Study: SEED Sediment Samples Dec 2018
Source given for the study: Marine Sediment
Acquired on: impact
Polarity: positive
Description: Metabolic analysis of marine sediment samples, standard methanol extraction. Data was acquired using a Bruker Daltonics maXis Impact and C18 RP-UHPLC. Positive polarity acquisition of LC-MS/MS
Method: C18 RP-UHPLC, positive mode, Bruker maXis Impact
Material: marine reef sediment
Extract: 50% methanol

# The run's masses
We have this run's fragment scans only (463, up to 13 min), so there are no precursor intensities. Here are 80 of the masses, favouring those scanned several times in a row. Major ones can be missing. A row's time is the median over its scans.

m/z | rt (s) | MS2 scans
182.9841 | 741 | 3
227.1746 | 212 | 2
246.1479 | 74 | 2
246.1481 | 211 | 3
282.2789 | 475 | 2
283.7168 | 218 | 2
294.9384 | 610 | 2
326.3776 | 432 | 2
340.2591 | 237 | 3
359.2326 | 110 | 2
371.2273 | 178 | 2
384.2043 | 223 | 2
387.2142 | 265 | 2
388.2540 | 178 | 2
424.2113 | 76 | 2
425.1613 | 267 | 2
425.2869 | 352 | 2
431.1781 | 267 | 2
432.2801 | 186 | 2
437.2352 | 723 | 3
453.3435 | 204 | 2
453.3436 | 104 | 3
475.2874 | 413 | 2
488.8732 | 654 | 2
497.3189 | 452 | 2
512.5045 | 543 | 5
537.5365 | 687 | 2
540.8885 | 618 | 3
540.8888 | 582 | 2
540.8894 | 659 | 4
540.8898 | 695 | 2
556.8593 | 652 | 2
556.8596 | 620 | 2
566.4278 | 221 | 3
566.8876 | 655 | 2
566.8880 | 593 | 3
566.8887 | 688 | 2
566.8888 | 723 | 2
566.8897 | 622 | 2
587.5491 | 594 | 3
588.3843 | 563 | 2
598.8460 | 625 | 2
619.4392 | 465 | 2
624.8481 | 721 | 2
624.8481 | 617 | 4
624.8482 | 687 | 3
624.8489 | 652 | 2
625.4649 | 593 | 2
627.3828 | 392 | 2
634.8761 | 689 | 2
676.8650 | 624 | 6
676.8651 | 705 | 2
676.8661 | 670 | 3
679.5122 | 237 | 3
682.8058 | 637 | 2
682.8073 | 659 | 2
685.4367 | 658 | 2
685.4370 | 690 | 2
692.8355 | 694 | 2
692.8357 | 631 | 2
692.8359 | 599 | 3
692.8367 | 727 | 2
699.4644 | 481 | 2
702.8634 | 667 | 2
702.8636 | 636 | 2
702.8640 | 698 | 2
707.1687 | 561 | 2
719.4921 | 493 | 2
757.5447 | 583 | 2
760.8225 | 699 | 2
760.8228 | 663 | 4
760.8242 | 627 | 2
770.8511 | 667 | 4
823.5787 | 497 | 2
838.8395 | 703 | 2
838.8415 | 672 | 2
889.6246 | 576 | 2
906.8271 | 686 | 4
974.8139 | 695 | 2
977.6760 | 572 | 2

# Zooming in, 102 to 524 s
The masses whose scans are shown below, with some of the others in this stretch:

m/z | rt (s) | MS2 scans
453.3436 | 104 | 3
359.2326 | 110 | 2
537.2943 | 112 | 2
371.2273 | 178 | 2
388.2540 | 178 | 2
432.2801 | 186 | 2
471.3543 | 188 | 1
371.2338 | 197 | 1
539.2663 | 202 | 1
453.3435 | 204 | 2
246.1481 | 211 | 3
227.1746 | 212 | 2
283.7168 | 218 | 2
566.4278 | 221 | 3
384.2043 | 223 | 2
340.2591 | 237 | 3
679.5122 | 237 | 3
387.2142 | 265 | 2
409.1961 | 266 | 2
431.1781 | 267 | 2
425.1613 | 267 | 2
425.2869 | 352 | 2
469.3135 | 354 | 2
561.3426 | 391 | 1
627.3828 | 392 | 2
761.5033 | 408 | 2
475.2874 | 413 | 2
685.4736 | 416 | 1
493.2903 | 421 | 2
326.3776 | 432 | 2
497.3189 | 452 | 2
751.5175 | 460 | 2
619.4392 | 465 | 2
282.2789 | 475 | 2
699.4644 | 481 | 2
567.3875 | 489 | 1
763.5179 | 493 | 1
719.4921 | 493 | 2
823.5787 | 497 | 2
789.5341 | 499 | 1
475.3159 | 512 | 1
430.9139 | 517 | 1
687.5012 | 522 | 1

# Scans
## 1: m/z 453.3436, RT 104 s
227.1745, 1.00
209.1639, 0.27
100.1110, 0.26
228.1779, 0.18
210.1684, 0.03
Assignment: Peaks explained: 227.1745 C12H23N2O2+, 209.1639 C12H21N2O+, 100.1110 C6H14N+. Ion formula C24H45N4O4+; adduct and structure open. (p = 0.91)

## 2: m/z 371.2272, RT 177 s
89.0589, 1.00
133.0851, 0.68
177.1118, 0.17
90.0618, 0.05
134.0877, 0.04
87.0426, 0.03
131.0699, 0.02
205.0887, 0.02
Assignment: Peaks explained: 177.1118 C8H17O4+, 133.0851 C6H13O3+, 89.0589 C4H9O2+. Octaethylene glycol, OCCOCCOCCOCCOCCOCCOCCOCCO; C16H34O9, [M+H]+. No standard was run. (p = 0.92). Likely class: Organooxygen compounds.
Structure candidates for C16H34O9 [M+H]+, most likely first:
  Octaethylene glycol, OCCOCCOCCOCCOCCOCCOCCOCCO, p=0.92
  other, p=0.08

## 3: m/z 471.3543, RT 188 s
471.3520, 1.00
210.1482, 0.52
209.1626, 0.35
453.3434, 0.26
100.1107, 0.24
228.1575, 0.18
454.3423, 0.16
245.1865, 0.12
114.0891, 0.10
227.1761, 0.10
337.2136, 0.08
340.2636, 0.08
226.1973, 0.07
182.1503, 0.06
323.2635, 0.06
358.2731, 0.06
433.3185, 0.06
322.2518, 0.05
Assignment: Fragments: 453.3434 C24H45N4O4+, 340.2636 C23H34NO+, 245.1865 C12H25N2O3+, 210.1482 C12H20NO2+. Likely formula C24H46N4O5 ([M+H]+, ion C24H47N4O5+). (p = 0.94) Likely class: Fatty Acyls.

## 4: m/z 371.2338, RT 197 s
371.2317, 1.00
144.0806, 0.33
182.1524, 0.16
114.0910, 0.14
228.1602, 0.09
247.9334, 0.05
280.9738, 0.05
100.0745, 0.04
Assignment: Assigned product ions: 144.0806 C10H10N+, 114.0910 C6H12NO+. Ion formula C22H31N2O3+; adduct and structure open. (p = 0.98)

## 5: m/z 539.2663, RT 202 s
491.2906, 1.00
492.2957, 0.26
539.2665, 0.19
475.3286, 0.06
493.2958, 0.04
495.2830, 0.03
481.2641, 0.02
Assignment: Best ion formula, uncertain: C34H41ClNaO2+. This scan alone may not settle the call. (p = 0.73)

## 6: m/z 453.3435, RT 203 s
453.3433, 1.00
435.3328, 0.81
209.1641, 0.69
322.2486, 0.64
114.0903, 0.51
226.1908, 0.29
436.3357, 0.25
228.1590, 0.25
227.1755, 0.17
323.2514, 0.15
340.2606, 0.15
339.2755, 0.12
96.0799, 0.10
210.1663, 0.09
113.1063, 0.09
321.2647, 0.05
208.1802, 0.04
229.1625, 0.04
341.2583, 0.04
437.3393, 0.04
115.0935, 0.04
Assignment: Assigned ions: 435.3328 C24H43N4O3+, 322.2486 C18H32N3O2+, 209.1641 C12H21N2O+, 114.0903 C6H12NO+. Ion formula C24H45N4O4+; adduct and structure open. (p = 0.99) Likely class: Lactams.

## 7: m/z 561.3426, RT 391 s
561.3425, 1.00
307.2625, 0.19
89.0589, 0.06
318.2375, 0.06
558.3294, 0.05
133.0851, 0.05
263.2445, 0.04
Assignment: Best ion formula, uncertain: C32H49O8+. (p = 0.71)

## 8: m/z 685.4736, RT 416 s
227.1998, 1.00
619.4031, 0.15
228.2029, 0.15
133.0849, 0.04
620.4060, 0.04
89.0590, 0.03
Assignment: Assigned ions: 619.4031 C32H59O11+, 227.1998 C14H27O2+, 133.0849 C6H13O3+. [M+H]+ of C34H68O13; probably CCCCCCCCCCCC(=O)OCCOCCOCCOCCOCCOCCOCCOCCOCCOCCOCCO or a near isomer. (p = 0.73)

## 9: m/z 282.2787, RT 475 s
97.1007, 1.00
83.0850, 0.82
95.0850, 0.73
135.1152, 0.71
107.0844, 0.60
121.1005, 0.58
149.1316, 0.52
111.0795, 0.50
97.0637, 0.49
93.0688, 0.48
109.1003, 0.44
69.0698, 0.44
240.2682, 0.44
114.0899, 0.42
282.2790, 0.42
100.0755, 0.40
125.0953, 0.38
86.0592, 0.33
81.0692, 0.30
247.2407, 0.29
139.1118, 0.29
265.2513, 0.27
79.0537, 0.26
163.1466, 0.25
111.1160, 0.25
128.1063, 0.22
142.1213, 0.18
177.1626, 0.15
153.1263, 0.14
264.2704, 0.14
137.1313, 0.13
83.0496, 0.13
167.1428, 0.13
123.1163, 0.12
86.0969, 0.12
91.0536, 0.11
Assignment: Peaks explained: 149.1316 C11H17+, 121.1005 C9H13+, 107.0844 C8H11+, 97.1007 C7H13+, 95.0850 C7H11+, 83.0850 C6H11+. A weak lead: FA 18:1 amide, C18H35NO, [M+H]+. (p = 0.51)

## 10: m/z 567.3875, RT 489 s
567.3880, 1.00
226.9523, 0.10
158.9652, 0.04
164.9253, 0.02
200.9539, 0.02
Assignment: Best ion formula, uncertain: C30H56NaO8+. This scan alone may not settle the call.

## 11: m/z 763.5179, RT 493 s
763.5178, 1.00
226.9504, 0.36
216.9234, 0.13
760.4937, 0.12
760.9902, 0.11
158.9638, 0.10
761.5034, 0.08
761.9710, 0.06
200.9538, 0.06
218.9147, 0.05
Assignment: Best ion formula, uncertain: C38H76NaO13+. This scan alone may not settle the call.

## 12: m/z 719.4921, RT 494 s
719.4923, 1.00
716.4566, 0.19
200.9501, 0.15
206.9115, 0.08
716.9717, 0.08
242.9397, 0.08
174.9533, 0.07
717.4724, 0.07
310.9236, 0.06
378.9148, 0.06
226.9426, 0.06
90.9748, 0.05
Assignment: Best ion formula, uncertain: C36H72NaO12+. Another ion of the same compound would help confirm this.

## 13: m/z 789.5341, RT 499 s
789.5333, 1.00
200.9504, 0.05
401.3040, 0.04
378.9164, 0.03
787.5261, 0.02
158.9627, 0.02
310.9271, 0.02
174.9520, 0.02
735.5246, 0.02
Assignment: Best ion formula, uncertain: C40H78NaO13+. Another ion of the same compound would help confirm this.

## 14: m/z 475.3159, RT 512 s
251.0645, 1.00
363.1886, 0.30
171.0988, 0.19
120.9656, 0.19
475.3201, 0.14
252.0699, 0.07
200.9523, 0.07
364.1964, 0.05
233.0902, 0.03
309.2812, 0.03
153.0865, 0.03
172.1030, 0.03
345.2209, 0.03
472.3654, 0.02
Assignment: Assigned ions: 251.0645 C7H17NaO6P+, 171.0988 C7H16NaO3+. Likely formula C23H49O6P ([M+Na]+, ion C23H49NaO6P+). (p = 0.79)

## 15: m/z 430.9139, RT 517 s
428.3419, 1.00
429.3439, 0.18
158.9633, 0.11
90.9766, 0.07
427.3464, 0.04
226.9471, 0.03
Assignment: Reads as salt cluster ion. (p = 0.85)

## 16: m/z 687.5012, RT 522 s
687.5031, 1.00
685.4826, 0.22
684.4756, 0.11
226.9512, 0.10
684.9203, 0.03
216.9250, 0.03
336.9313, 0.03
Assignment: Reads as inorganic or metal-containing ion. This scan alone may not settle the call. (p = 0.78)

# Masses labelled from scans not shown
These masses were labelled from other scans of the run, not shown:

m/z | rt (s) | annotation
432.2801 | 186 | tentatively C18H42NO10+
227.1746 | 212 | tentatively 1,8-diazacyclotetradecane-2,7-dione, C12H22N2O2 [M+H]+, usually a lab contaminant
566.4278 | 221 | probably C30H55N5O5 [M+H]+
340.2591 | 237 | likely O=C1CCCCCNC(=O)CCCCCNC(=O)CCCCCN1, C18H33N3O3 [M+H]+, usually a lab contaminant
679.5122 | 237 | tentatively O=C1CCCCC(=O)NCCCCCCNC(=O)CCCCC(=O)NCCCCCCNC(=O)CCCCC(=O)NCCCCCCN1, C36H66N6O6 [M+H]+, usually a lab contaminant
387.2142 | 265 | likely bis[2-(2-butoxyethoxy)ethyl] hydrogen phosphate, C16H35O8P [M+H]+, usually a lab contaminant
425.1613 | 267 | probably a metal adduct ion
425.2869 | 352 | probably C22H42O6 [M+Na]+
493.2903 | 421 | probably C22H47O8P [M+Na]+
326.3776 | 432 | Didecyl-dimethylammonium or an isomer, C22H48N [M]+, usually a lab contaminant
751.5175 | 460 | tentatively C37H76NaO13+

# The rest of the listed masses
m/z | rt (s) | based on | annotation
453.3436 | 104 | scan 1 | C24H45N4O4+
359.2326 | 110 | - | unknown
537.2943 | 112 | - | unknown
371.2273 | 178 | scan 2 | Octaethylene glycol, C16H34O9 [M+H]+, usually a lab contaminant
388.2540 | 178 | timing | probably [M+NH4]+ of the molecule that gives 371.2273 (Octaethylene glycol), usually a lab contaminant
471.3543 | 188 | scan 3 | probably C24H46N4O5 [M+H]+
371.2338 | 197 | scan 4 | C22H31N2O3+
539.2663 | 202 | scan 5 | tentatively C34H41ClNaO2+
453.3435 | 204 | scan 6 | C24H45N4O4+
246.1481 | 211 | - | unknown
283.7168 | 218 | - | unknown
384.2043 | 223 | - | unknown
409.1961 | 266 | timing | probably [M+Na]+ of the molecule that gives 387.2142 (C16H35O8P), usually a lab contaminant
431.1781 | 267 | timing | probably [M+2Na-H]+ of the molecule that gives 387.2142 (C16H35O8P), usually a lab contaminant
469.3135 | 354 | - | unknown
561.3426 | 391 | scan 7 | tentatively C32H49O8+, in a PEG-type series, so probably a contaminant
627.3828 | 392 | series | probably an ethoxylated polymer, one of a series with steps of C2H4O
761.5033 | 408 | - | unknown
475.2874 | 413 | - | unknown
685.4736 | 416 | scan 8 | likely CCCCCCCCCCCC(=O)OCCOCCOCCOCCOCCOCCOCCOCCOCCOCCOCCO or an isomer, C34H68O13 [M+H]+, usually a lab contaminant
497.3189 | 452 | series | probably an ethoxylated polymer, one of a series with steps of C2H4O
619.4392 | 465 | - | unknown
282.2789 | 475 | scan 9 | tentatively FA 18:1 amide, C18H35NO [M+H]+, usually a lab contaminant
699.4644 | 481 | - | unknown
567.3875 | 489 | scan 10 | tentatively C30H56NaO8+
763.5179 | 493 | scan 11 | tentatively C38H76NaO13+
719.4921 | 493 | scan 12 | tentatively C36H72NaO12+
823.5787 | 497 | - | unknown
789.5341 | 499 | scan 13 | tentatively C40H78NaO13+
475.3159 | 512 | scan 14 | probably C23H49O6P [M+Na]+
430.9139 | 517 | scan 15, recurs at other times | probably a salt cluster ion (perhaps background, or a peak's tail)
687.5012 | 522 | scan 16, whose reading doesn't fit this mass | unknown

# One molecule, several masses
- At 178 s, 2 masses probably come from one molecule, Octaethylene glycol (C16H34O9), usually a lab contaminant: 371.2273 [M+H]+ and 388.2540 [M+NH4]+.
- At 265 s, 3 masses probably come from one molecule, likely bis[2-(2-butoxyethoxy)ethyl] hydrogen phosphate (C16H35O8P), usually a lab contaminant: 387.2142 [M+H]+, 409.1961 [M+Na]+ and 431.1781 [M+2Na-H]+.